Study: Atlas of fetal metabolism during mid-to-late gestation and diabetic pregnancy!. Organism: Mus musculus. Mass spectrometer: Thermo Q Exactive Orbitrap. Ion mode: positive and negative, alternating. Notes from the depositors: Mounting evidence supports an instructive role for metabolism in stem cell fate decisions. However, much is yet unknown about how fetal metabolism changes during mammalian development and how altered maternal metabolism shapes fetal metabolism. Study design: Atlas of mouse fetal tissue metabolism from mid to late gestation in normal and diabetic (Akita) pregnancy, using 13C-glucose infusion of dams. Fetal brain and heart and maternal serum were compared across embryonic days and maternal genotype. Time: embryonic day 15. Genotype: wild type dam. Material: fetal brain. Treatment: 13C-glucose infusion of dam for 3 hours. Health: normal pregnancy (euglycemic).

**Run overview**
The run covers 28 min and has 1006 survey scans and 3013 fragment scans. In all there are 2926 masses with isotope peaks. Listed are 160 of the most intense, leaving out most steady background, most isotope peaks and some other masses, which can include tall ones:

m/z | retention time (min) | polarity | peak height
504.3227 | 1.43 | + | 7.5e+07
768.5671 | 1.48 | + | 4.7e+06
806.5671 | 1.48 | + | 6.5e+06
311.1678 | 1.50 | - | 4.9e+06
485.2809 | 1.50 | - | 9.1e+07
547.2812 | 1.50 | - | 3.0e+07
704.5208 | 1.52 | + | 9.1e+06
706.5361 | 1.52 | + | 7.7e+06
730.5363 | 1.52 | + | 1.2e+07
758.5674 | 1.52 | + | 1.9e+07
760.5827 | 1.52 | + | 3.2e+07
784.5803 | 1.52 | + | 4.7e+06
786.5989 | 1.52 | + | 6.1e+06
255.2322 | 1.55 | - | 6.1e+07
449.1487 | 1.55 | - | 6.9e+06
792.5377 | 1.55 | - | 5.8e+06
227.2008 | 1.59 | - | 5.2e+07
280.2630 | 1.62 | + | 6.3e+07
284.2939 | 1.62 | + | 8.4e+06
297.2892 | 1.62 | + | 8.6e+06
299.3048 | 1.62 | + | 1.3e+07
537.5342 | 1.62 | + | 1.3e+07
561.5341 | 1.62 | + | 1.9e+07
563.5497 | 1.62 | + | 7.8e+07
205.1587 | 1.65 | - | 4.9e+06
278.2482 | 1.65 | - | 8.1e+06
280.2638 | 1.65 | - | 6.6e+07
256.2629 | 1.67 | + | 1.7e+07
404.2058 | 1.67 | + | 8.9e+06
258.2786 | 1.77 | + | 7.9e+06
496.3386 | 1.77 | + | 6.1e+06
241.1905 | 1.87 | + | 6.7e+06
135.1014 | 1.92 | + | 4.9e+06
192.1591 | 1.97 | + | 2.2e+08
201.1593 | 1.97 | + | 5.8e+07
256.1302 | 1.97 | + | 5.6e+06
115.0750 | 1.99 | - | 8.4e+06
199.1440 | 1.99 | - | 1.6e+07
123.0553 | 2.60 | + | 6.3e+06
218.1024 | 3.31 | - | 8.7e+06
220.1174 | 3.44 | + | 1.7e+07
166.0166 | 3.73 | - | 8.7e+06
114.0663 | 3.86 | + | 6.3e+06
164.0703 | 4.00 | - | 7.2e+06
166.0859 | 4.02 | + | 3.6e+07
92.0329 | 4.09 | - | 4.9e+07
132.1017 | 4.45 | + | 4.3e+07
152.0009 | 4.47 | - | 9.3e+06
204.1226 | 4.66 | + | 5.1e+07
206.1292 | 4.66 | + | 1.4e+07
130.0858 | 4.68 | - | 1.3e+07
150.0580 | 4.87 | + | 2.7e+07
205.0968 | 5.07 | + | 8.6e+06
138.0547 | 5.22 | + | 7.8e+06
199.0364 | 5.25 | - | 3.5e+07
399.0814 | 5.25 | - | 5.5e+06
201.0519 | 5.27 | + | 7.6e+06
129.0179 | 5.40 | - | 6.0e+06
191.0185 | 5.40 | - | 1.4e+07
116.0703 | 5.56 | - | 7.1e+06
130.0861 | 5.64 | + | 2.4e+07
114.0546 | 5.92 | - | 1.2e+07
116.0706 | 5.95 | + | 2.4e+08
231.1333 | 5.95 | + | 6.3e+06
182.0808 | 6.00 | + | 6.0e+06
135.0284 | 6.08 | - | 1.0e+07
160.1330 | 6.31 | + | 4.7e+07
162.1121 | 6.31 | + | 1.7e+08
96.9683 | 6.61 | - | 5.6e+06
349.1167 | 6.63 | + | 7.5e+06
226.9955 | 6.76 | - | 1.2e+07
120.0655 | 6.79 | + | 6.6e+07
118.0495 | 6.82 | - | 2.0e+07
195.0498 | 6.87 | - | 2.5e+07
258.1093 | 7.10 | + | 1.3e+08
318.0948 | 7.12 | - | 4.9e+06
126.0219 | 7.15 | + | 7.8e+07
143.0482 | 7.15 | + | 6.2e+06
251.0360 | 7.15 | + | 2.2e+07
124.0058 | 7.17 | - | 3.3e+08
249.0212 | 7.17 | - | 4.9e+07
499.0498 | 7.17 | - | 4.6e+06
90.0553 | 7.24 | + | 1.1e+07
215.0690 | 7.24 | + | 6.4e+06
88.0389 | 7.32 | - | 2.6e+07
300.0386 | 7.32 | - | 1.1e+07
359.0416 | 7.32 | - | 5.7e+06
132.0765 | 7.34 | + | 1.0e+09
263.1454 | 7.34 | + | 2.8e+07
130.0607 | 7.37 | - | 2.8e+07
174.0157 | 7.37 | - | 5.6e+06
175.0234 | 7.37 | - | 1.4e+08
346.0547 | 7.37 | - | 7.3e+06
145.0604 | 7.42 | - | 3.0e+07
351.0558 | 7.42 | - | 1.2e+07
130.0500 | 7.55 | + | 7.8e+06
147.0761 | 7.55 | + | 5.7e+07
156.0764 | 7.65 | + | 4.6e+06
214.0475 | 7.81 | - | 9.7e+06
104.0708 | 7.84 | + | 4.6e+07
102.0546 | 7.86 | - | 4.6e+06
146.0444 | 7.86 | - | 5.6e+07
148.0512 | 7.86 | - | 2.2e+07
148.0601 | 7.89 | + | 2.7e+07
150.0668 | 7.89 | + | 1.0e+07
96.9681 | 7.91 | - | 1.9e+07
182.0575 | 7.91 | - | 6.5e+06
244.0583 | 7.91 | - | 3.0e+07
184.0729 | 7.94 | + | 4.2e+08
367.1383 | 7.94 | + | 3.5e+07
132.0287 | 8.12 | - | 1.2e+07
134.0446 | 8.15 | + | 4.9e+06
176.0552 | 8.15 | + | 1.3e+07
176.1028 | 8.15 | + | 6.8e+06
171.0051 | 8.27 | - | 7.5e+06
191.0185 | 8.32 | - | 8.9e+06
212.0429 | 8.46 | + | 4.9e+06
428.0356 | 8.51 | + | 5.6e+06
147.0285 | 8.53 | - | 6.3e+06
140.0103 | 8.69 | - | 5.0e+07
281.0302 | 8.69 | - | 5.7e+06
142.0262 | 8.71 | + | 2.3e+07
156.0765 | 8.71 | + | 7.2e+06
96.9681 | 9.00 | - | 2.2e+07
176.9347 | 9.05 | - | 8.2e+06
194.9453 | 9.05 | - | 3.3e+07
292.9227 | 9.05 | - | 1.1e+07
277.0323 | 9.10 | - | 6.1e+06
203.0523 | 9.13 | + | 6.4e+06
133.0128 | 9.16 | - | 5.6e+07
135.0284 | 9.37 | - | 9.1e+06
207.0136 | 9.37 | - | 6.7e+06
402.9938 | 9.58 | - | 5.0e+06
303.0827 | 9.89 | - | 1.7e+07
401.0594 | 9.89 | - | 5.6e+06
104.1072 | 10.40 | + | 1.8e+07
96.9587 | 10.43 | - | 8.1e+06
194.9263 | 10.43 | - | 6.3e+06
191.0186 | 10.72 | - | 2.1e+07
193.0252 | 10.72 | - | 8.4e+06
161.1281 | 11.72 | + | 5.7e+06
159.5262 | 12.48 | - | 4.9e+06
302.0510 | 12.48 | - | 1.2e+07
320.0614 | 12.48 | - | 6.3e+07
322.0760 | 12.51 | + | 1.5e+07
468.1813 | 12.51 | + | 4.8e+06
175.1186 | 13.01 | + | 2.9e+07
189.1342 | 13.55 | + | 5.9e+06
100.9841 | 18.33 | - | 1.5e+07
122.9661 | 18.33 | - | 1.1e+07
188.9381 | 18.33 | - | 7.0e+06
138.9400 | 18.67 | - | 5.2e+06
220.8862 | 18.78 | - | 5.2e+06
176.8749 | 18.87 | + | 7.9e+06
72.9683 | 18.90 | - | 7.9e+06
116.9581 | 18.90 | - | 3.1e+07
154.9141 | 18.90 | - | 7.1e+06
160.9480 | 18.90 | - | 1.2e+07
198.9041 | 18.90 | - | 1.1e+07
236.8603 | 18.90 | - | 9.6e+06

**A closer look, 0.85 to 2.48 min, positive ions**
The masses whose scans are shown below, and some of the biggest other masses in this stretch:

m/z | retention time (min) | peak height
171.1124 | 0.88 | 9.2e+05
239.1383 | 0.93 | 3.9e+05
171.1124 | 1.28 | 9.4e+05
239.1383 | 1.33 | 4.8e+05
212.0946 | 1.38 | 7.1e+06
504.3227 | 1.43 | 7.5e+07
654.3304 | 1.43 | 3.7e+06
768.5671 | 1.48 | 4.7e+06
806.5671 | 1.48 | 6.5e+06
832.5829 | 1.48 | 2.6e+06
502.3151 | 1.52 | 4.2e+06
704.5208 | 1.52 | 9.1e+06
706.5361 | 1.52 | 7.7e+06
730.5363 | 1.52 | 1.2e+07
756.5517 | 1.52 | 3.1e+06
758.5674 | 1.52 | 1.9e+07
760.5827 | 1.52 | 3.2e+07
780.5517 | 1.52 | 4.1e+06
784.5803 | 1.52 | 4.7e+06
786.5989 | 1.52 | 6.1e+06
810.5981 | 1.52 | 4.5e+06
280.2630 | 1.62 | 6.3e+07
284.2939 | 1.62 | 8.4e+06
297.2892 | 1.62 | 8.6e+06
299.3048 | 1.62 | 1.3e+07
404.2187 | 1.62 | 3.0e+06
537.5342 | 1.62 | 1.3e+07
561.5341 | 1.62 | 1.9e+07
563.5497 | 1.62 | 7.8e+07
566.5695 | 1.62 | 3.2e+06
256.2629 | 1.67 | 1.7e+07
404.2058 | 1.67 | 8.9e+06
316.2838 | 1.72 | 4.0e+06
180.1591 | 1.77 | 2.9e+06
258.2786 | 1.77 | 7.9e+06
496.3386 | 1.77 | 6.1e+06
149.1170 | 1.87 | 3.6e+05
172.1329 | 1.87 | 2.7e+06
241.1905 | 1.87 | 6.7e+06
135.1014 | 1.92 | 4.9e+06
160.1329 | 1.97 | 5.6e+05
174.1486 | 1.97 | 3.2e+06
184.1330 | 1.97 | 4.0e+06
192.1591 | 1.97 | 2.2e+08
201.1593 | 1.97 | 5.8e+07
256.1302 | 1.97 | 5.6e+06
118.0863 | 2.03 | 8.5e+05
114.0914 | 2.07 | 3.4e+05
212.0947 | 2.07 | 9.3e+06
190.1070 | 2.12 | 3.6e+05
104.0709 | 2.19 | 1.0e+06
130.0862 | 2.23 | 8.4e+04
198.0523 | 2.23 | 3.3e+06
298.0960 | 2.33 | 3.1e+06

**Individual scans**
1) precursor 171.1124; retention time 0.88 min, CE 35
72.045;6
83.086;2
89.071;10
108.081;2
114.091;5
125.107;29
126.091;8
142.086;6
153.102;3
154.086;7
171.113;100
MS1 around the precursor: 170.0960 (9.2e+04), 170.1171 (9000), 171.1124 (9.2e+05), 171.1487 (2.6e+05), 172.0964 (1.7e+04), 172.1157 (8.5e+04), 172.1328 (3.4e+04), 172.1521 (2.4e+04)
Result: The ion is C8H15N2O2+. Estimated probability 0.99.
Candidates for C8H14N2O2 [M+H]+, with the chance of each:
  1,5-diazecane-2,6-dione, O=C1CCCCNC(=O)CCN1 0.10
  not listed 0.90
Peak formulas, by exact mass:
  m/z 72.045 C3H6NO+ (loss of C5H9NO)
  m/z 83.086 C6H11+ (loss of C2H4N2O2)
  m/z 89.071 C3H9N2O+ (loss of C5H6O)
  m/z 108.081 C7H10N+ (loss of CH5NO2)
  m/z 114.091 C6H12NO+ (loss of C2H3NO)
  m/z 125.107 C7H13N2+ (loss of CH2O2)
  m/z 126.091 C7H12NO+ (loss of CH3NO)
  m/z 142.086 C7H12NO2+ (loss of CH3N)
  m/z 153.102 C8H13N2O+ (loss of H2O)
  m/z 154.086 C8H12NO2+ (loss of NH3)
  m/z 171.113 precursor

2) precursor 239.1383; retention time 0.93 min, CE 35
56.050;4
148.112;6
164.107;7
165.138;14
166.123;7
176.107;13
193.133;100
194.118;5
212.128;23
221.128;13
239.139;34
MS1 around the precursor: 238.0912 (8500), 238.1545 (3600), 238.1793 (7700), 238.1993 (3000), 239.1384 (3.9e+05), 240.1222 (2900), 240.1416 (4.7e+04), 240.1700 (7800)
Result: The ion is C12H19N2O3+. Estimated probability 0.98. Class: Carboxylic acids and derivatives.
Candidates for C12H18N2O3 [M+H]+, with the chance of each:
  O=C(O)C1C2CNCC(C2)C2CCCC(=O)N21 0.04
  2-amino-6-(2-formyl-5-methylpyrrol-1-yl)hexanoic acid, Cc1ccc(C=O)n1CCCCC(N)C(=O)O (in silico) 0.04
  O=C(O)C1CC2(CN1)CC1(CCCC1)NC2=O 0.03
  not listed 0.89
Peak formulas, by exact mass:
  m/z 56.050 C3H6N+ (loss of C9H13NO3)
  m/z 148.112 C10H14N+ (loss of C2H5NO3)
  m/z 164.107 C10H14NO+ (loss of C2H5NO2)
  m/z 165.138 C10H17N2+ (loss of C2H2O3)
  m/z 166.123 C10H16NO+ (loss of C2H3NO2)
  m/z 176.107 C11H14NO+ (loss of CH5NO2)
  m/z 193.133 C11H17N2O+ (loss of CH2O2)
  m/z 194.118 C11H16NO2+ (loss of CH3NO)
  m/z 212.128 C11H18NO3+ (loss of HCN)
  m/z 221.128 C12H17N2O2+ (loss of H2O)
  m/z 239.139 precursor

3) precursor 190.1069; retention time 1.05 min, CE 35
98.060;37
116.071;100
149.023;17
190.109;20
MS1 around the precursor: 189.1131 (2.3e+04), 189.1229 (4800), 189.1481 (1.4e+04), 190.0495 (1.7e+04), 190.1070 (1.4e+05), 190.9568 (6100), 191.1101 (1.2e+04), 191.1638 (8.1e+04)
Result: The ion is C8H16NO4+. Estimated probability 1.00. Class: Carboxylic acids and derivatives.
Peak formulas, by exact mass:
  m/z 98.060 C5H8NO+ (loss of C3H8O3)
  m/z 116.071 C5H10NO2+ (loss of C3H6O2)
  m/z 190.109 precursor

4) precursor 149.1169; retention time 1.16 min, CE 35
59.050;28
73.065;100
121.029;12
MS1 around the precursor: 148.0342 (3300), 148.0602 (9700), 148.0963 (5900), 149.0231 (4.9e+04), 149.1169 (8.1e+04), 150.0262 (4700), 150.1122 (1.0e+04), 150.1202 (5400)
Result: Likely formula C7H16O3 ([M+H]+, ion C7H17O3+). Estimated probability 0.98. Class: Organooxygen compounds.
Candidates for C7H16O3 [M+H]+, with the chance of each:
  1-(1-methoxypropan-2-yloxy)propan-2-ol, COCC(C)OCC(C)O 0.21
  2-(2-methoxypropoxy)propan-1-ol, COC(C)COC(C)CO 0.03
  not listed 0.76
Peak formulas, by exact mass:
  m/z 59.050 C3H7O+ (loss of C4H10O2)
  m/z 73.065 C4H9O+ (loss of C3H8O2)

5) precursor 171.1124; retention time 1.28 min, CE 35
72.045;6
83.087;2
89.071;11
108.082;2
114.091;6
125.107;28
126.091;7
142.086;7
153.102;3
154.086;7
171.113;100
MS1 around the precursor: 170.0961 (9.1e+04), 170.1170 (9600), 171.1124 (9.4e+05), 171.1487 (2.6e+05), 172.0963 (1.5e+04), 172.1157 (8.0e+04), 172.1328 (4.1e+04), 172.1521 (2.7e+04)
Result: The ion is C8H15N2O2+. Estimated probability 0.99.
Candidates for C8H14N2O2 [M+H]+, with the chance of each:
  1,5-diazecane-2,6-dione, O=C1CCCCNC(=O)CCN1 0.10
  not listed 0.90
Peak formulas, by exact mass:
  m/z 72.045 C3H6NO+ (loss of C5H9NO)
  m/z 83.087 C6H11+ (loss of C2H4N2O2)
  m/z 89.071 C3H9N2O+ (loss of C5H6O)
  m/z 108.082 C7H10N+ (loss of CH5NO2)
  m/z 114.091 C6H12NO+ (loss of C2H3NO)
  m/z 125.107 C7H13N2+ (loss of CH2O2)
  m/z 126.091 C7H12NO+ (loss of CH3NO)
  m/z 142.086 C7H12NO2+ (loss of CH3N)
  m/z 153.102 C8H13N2O+ (loss of H2O)
  m/z 154.086 C8H12NO2+ (loss of NH3)
  m/z 171.113 precursor

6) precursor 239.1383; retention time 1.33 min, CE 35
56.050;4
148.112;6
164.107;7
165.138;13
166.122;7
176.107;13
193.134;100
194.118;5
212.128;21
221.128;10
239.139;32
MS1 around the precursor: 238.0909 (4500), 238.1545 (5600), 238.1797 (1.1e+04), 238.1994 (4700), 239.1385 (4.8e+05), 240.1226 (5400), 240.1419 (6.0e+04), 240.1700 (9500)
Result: The ion is C12H19N2O3+. Estimated probability 0.98. Class: Carboxylic acids and derivatives.
Candidates for C12H18N2O3 [M+H]+, with the chance of each:
  O=C(O)C1C2CNCC(C2)C2CCCC(=O)N21 0.04
  2-amino-6-(2-formyl-5-methylpyrrol-1-yl)hexanoic acid, Cc1ccc(C=O)n1CCCCC(N)C(=O)O (in silico) 0.04
  O=C(O)C1CC2(CN1)CC1(CCCC1)NC2=O 0.03
  not listed 0.89
Peak formulas, by exact mass:
  m/z 148.112 C10H14N+ (loss of C2H5NO3)
  m/z 164.107 C10H14NO+ (loss of C2H5NO2)
  m/z 165.138 C10H17N2+ (loss of C2H2O3)
  m/z 166.122 C10H16NO+ (loss of C2H3NO2)
  m/z 176.107 C11H14NO+ (loss of CH5NO2)
  m/z 193.134 C11H17N2O+ (loss of CH2O2)
  m/z 194.118 C11H16NO2+ (loss of CH3NO)
  m/z 212.128 C11H18NO3+ (loss of HCN)
  m/z 221.128 C12H17N2O2+ (loss of H2O)
  m/z 239.139 precursor

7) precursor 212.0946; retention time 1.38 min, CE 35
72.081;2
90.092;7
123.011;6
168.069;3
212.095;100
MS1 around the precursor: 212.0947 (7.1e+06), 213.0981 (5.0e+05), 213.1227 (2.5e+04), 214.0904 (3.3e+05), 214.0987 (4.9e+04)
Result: The ion is C7H18NO4S+. Estimated probability 1.00. Class: Organic sulfonic acids and derivatives.
Peak formulas, by exact mass:
  m/z 72.081 C4H10N+ (loss of C3H8O4S)
  m/z 90.092 C4H12NO+ (loss of C3H6O3S)
  m/z 123.011 C3H7O3S+ (loss of C4H11NO)
  m/z 168.069 C5H14NO3S+ (loss of C2H4O)
  m/z 212.095 precursor

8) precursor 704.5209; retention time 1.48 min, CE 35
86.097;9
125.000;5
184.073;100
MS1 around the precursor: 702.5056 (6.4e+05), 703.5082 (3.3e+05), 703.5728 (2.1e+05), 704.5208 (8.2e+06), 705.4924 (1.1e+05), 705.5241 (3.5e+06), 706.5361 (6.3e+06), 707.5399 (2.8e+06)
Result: PC 30:1, C38H74NO8P, [M+H]+; phosphatidylcholine by its class-specific fragments.
Peak formulas, by exact mass:
  m/z 86.097 C5H12N+
  m/z 125.000 C2H6O4P+
  m/z 184.073 C5H15NO4P+

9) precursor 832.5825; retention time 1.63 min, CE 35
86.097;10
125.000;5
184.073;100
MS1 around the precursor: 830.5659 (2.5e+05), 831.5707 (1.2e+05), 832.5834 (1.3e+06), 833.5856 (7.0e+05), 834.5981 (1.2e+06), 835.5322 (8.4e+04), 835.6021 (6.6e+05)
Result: [M+H]+ of PC 40:7, C48H82NO8P (rule-based lipid annotation).
Peak formulas, by exact mass:
  m/z 86.097 C5H12N+
  m/z 125.000 C2H6O4P+
  m/z 184.073 C5H15NO4P+

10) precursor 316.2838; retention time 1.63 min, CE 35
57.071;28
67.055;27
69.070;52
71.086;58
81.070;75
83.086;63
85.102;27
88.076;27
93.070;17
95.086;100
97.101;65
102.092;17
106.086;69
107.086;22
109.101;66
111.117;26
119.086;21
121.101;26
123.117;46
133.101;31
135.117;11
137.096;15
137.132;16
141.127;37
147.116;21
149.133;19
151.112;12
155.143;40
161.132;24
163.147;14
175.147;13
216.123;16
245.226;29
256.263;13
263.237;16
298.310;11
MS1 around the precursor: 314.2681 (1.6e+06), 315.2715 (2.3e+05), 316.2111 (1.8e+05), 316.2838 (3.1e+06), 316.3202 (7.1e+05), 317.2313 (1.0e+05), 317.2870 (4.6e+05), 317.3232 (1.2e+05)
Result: The ion is C18H38NO3+. Estimated probability 1.00.
Peak formulas, by exact mass:
  m/z 57.071 C4H9+
  m/z 67.055 C5H7+
  m/z 69.070 C5H9+
  m/z 71.086 C5H11+
  m/z 81.070 C6H9+
  m/z 83.086 C6H11+
  m/z 85.102 C6H13+
  m/z 93.070 C7H9+
  m/z 95.086 C7H11+
  m/z 97.101 C7H13+
  m/z 107.086 C8H11+
  m/z 109.101 C8H13+
  m/z 111.117 C8H15+
  m/z 119.086 C9H11+
  m/z 121.101 C9H13+
  m/z 123.117 C9H15+
  m/z 133.101 C10H13+
  m/z 135.117 C10H15+
  m/z 137.096 C9H13O+
  m/z 137.132 C10H17+
  m/z 141.127 C9H17O+ (loss of C9H21NO2)
  m/z 147.116 C11H15+
  m/z 149.133 C11H17+
  m/z 151.112 C10H15O+
  m/z 155.143 C10H19O+ (loss of C8H19NO2)
  m/z 161.132 C12H17+
  m/z 245.226 C18H29+
  m/z 256.263 C16H34NO+ (loss of C2H4O2)
  m/z 263.237 C18H31O+ (loss of 2 H2O + NH3)

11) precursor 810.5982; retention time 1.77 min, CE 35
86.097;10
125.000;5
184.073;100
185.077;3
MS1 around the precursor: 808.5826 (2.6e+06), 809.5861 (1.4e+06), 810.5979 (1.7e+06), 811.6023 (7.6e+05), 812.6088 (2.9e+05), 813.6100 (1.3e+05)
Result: [M+H]+ of PC 38:4, C46H84NO8P (rule-based lipid annotation).
Peak formulas, by exact mass:
  m/z 86.097 C5H12N+
  m/z 125.000 C2H6O4P+
  m/z 184.073 C5H15NO4P+

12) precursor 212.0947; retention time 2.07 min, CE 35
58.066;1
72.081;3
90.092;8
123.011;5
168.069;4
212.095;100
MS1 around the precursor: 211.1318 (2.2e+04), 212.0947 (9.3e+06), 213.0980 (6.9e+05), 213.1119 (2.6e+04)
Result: The ion is C7H18NO4S+. Estimated probability 1.00. Class: Organic sulfonic acids and derivatives.
Peak formulas, by exact mass:
  m/z 58.066 C3H8N+ (loss of C4H10O4S)
  m/z 72.081 C4H10N+ (loss of C3H8O4S)
  m/z 90.092 C4H12NO+ (loss of C3H6O3S)
  m/z 123.011 C3H7O3S+ (loss of C4H11NO)
  m/z 168.069 C5H14NO3S+ (loss of C2H4O)
  m/z 212.095 precursor

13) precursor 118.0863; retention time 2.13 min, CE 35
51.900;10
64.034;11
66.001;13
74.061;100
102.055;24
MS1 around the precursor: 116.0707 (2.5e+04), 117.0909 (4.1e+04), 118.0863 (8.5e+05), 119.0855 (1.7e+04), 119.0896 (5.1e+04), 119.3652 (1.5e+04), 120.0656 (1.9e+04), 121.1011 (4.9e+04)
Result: The ion is C5H12NO2+. Estimated probability 0.99.
Peak formulas, by exact mass:
  m/z 74.061 C3H8NO+ (loss of C2H4O)
  m/z 102.055 C4H8NO2+ (loss of CH4)

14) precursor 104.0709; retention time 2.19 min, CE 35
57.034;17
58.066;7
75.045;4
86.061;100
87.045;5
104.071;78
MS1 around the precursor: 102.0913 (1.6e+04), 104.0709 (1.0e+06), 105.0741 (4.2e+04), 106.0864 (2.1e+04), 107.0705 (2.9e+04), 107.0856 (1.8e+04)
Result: [M+H]+ of C4H9NO2; a weak lead is 3-aminoisobutanoic acid, CC(CN)C(=O)O or something close to it. Estimated probability 0.69.
Candidates for C4H9NO2 [M+H]+, with the chance of each:
  3-aminoisobutanoic acid, CC(CN)C(=O)O 0.40
  not listed 0.60
Peak formulas, by exact mass:
  m/z 57.034 C3H5O+ (loss of CH5NO)
  m/z 58.066 C3H8N+ (loss of CH2O2)
  m/z 75.045 C3H7O2+ (loss of CH3N)
  m/z 86.061 C4H8NO+ (loss of H2O)
  m/z 87.045 C4H7O2+ (loss of NH3)
  m/z 104.071 precursor

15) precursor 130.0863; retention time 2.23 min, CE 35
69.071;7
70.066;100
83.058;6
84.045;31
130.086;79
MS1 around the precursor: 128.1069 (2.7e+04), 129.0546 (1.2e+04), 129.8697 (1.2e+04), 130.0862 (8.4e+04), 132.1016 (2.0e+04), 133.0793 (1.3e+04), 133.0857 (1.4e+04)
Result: Likely formula C6H11NO2 ([M+H]+, ion C6H12NO2+). Estimated probability 0.85.
Peak formulas, by exact mass:
  m/z 69.071 C5H9+ (loss of CH3NO2)
  m/z 70.066 C4H8N+ (loss of C2H4O2)
  m/z 84.045 C4H6NO+ (loss of C2H6O)
  m/z 130.086 precursor

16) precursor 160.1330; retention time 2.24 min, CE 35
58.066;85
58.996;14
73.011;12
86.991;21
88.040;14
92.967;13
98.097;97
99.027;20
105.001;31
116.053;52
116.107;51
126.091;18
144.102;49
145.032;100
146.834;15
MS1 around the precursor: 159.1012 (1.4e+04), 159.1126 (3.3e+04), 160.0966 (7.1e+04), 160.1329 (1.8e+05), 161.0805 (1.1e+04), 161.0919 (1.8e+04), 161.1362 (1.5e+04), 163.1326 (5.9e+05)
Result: The ion is C8H18NO2+. Estimated probability 0.97.
Peak formulas, by exact mass:
  m/z 58.066 C3H8N+ (loss of C5H10O2)
  m/z 88.040 C3H6NO2+ (loss of C5H12)
  m/z 98.097 C6H12N+ (loss of C2H6O2)
  m/z 116.107 C6H14NO+ (loss of C2H4O)
  m/z 126.091 C7H12NO+
  m/z 144.102 C7H14NO2+ (loss of CH4)

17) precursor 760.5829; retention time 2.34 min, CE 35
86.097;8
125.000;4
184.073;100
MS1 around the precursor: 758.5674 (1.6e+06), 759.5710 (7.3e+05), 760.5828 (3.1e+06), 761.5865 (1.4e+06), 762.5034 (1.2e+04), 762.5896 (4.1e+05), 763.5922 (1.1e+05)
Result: Level 3: PC 34:1 | C42H82NO8P | [M+H]+.
Peak formulas, by exact mass:
  m/z 86.097 C5H12N+
  m/z 125.000 C2H6O4P+
  m/z 184.073 C5H15NO4P+

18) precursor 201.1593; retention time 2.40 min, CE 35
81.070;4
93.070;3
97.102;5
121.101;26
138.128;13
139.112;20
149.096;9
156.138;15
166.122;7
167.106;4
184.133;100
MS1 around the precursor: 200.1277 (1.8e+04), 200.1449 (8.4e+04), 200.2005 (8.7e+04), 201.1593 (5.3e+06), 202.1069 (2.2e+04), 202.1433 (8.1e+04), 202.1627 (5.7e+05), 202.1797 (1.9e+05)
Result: Tentatively decanediamide, NC(=O)CCCCCCCCC(N)=O (C10H20N2O2, [M+H]+). Estimated probability 0.63. Class: Fatty Acyls.
Candidates for C10H20N2O2 [M+H]+, with the chance of each:
  decanediamide, NC(=O)CCCCCCCCC(N)=O 0.63
  2-methylnonanediamide, CC(CCCCCCC(N)=O)C(N)=O 0.03
  not listed 0.34
Peak formulas, by exact mass:
  m/z 97.102 C7H13+ (loss of C3H8N2O2)
  m/z 121.101 C9H13+
  m/z 138.128 C9H16N+ (loss of CH5NO2)
  m/z 139.112 C9H15O+ (loss of CH6N2O)
  m/z 156.138 C9H18NO+ (loss of CH3NO)
  m/z 166.122 C10H16NO+ (loss of H2O + NH3)
  m/z 184.133 C10H18NO2+ (loss of NH3)

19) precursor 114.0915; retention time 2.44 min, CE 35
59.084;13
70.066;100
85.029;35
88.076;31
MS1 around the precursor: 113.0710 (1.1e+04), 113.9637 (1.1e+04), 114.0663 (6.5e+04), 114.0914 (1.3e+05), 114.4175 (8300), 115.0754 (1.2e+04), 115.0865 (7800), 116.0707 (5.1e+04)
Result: Likely formula C6H11NO ([M+H]+, ion C6H12NO+). Estimated probability 0.72.
Candidates for C6H11NO [M+H]+, with the chance of each:
  2,4,5-trimethyl-2,5-dihydro-1,3-oxazole, CC1=NC(C)OC1C 0.26
  not listed 0.74
Peak formulas, by exact mass:
  m/z 70.066 C4H8N+ (loss of C2H4O)
  m/z 88.076 C4H10NO+ (loss of C2H2)

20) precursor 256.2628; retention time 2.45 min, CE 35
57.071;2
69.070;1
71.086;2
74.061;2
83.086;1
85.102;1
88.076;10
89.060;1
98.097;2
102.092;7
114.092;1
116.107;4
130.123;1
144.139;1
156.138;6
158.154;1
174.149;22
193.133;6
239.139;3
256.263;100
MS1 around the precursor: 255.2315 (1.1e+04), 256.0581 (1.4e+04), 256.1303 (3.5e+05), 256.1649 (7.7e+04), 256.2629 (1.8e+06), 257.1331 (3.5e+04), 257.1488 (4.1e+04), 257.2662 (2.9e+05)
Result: [M+H]+ of C16H33NO; probably Palmitamide, CCCCCCCCCCCCCCCC(N)=O or a near isomer.

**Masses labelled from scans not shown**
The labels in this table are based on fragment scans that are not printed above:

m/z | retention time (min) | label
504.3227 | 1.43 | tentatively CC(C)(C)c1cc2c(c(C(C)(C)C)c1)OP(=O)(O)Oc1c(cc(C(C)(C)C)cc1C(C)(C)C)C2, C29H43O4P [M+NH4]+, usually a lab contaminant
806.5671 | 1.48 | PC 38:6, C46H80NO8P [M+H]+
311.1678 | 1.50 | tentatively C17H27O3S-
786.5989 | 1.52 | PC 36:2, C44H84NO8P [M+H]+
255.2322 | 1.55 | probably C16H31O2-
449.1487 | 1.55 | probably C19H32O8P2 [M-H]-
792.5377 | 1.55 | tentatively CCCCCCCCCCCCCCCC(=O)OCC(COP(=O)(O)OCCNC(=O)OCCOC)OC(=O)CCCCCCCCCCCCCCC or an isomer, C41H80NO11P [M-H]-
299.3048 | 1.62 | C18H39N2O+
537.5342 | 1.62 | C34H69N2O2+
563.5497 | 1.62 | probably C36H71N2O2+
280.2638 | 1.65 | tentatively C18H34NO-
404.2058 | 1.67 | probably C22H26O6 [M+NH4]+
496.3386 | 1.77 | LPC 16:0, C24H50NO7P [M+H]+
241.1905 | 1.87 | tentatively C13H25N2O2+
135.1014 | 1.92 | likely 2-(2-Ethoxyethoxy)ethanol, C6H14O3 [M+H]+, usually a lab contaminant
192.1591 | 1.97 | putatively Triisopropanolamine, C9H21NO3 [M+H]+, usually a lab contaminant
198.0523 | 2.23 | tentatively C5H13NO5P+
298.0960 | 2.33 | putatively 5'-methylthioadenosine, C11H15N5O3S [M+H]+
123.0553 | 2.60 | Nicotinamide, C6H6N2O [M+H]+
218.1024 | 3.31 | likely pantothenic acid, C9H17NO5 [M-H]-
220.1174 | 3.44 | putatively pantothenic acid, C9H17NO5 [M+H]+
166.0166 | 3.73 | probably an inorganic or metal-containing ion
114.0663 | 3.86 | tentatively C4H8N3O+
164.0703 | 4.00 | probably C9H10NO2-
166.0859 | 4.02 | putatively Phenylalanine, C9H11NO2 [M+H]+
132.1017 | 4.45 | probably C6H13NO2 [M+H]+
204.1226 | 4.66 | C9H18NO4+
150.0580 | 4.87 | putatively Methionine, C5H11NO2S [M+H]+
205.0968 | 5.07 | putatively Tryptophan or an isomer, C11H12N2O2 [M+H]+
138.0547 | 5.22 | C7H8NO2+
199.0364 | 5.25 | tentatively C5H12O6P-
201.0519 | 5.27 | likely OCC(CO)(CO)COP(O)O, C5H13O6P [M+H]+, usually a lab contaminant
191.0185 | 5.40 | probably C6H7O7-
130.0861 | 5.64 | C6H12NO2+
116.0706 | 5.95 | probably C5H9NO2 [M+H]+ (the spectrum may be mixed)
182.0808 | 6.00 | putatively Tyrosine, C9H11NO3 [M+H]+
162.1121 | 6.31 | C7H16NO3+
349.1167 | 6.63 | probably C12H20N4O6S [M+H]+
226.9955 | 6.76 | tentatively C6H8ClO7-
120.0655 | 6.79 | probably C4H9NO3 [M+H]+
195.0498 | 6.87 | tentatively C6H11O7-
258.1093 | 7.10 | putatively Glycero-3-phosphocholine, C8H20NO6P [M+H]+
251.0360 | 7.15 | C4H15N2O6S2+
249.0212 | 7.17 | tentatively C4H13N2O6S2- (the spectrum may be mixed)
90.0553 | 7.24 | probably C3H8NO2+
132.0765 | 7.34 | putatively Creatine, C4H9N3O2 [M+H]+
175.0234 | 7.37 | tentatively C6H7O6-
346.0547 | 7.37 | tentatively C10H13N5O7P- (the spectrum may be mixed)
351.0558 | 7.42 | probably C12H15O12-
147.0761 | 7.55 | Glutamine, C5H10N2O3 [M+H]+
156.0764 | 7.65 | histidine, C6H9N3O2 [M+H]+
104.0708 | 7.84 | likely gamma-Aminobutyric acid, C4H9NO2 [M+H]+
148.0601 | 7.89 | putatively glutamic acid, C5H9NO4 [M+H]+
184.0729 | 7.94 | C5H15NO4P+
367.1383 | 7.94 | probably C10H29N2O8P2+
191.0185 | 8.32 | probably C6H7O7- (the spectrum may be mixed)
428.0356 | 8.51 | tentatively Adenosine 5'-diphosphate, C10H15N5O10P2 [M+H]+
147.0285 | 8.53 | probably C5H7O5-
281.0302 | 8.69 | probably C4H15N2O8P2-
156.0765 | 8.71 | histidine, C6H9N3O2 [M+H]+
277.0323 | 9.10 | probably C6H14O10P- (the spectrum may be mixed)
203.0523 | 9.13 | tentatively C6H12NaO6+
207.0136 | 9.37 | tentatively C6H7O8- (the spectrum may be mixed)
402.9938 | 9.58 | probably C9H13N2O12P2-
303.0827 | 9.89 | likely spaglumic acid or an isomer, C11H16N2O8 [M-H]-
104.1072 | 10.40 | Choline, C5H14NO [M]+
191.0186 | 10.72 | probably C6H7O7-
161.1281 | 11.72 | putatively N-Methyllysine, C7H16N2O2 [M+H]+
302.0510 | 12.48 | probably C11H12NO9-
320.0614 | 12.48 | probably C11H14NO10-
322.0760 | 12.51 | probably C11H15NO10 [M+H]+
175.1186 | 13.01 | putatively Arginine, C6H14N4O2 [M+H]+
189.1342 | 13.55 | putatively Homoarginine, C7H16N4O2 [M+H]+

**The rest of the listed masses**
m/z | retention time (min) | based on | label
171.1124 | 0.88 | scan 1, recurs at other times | C8H15N2O2+ (perhaps background, or a peak's tail)
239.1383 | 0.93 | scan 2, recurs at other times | C12H19N2O3+ (perhaps background, or a peak's tail)
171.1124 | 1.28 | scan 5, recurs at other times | C8H15N2O2+ (perhaps background, or a peak's tail)
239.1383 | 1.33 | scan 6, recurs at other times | C12H19N2O3+ (perhaps background, or a peak's tail)
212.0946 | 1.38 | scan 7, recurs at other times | C7H18NO4S+ (perhaps background, or a peak's tail)
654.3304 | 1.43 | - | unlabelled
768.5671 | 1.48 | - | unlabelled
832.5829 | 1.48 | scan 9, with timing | PC 40:7, C48H82NO8P [M+H]+, though it may just be [M+Na]+ of the molecule that gives 810.5981 (PC 38:4)
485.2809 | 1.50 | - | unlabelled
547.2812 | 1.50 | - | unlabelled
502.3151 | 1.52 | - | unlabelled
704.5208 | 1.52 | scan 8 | PC 30:1, C38H74NO8P [M+H]+
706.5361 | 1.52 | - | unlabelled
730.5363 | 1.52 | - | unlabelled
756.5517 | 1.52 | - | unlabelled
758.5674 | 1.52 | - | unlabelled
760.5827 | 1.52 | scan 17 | PC 34:1, C42H82NO8P [M+H]+
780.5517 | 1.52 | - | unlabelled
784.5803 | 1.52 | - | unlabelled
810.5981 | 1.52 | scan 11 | PC 38:4, C46H84NO8P [M+H]+
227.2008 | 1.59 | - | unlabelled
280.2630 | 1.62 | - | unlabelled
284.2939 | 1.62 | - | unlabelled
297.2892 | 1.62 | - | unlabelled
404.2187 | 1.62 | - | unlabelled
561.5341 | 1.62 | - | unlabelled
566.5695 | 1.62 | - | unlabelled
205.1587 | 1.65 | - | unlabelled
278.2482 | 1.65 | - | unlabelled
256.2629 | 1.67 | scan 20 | likely Palmitamide or an isomer, C16H33NO [M+H]+, usually a lab contaminant
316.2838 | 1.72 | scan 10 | C18H38NO3+
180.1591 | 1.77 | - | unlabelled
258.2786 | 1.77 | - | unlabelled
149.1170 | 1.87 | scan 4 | probably C7H16O3 [M+H]+
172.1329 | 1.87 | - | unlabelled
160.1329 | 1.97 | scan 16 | C8H18NO2+
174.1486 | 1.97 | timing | probably [M+H-H2O]+ of the molecule that gives 192.1591 (putatively Triisopropanolamine), usually a lab contaminant
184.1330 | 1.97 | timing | probably [M+H-NH3]+ of the molecule that gives 201.1593 (tentatively decanediamide)
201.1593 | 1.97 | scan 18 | tentatively decanediamide, C10H20N2O2 [M+H]+
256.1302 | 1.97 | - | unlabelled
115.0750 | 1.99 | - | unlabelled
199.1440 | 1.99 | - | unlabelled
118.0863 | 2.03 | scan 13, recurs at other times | C5H12NO2+ (perhaps background, or a peak's tail)
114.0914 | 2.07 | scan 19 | probably C6H11NO [M+H]+
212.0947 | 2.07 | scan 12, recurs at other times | C7H18NO4S+ (perhaps background, or a peak's tail)
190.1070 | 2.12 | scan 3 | C8H16NO4+
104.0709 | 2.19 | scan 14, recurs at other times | tentatively 3-aminoisobutanoic acid or an isomer, C4H9NO2 [M+H]+ (perhaps background, or a peak's tail)
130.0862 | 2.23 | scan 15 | probably C6H11NO2 [M+H]+
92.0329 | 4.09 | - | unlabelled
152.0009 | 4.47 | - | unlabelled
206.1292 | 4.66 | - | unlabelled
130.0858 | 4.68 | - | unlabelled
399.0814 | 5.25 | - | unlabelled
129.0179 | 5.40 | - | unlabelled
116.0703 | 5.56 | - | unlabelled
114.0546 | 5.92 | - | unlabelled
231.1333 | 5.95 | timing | probably [2M+H]+ of the molecule that gives 116.0706 (C5H9NO2)
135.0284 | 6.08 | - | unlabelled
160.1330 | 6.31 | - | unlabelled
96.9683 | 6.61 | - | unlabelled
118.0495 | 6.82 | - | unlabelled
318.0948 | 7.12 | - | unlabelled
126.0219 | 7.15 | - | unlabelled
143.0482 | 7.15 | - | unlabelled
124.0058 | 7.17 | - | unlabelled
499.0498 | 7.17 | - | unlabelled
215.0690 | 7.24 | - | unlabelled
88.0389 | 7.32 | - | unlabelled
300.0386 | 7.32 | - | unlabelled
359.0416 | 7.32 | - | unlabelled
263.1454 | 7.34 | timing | probably [2M+H]+ of the molecule that gives 132.0765 (putatively Creatine)
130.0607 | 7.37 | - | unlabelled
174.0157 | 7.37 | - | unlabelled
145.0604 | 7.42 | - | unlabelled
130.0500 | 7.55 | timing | probably [M+H-NH3]+ of the molecule that gives 147.0761 (Glutamine)
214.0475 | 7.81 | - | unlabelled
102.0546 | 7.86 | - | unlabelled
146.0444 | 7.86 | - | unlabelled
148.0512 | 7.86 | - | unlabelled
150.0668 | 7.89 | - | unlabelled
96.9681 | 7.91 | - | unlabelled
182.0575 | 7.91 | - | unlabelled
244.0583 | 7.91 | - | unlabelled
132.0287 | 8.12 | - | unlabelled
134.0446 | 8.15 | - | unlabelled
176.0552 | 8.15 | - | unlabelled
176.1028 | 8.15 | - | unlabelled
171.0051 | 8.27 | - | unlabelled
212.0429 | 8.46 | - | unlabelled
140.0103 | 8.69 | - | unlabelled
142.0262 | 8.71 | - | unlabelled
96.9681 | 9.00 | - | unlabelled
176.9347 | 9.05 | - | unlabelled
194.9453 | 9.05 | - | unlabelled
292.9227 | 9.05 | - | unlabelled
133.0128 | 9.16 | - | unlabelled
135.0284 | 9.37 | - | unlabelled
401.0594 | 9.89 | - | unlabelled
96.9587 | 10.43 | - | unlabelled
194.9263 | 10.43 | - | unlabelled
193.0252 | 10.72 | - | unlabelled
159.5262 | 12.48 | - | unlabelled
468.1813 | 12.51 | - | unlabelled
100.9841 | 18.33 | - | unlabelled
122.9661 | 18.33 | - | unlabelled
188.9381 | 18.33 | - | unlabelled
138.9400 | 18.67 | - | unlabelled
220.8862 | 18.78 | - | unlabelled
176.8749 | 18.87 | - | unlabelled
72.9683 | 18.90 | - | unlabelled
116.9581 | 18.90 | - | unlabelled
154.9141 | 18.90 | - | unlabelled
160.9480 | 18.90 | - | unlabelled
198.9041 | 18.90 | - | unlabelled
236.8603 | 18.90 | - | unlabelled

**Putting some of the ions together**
- At 1.97 min, 2 masses probably come from one molecule, putatively Triisopropanolamine (C9H21NO3), usually a lab contaminant: 192.1591 [M+H]+ and 174.1486 [M+H-H2O]+.
- At 1.97 min, 2 masses probably come from one molecule, tentatively decanediamide (C10H20N2O2): 201.1593 [M+H]+ and 184.1330 [M+H-NH3]+.
- At 5.95 min, 2 masses probably come from one molecule, C5H9NO2: 116.0706 [M+H]+ and 231.1333 [2M+H]+.
- At 7.34 min, 2 masses probably come from one molecule, putatively Creatine (C4H9N3O2): 132.0765 [M+H]+ and 263.1454 [2M+H]+.
- At 7.55 min, 2 masses probably come from one molecule, Glutamine (C5H10N2O3): 147.0761 [M+H]+ and 130.0500 [M+H-NH3]+.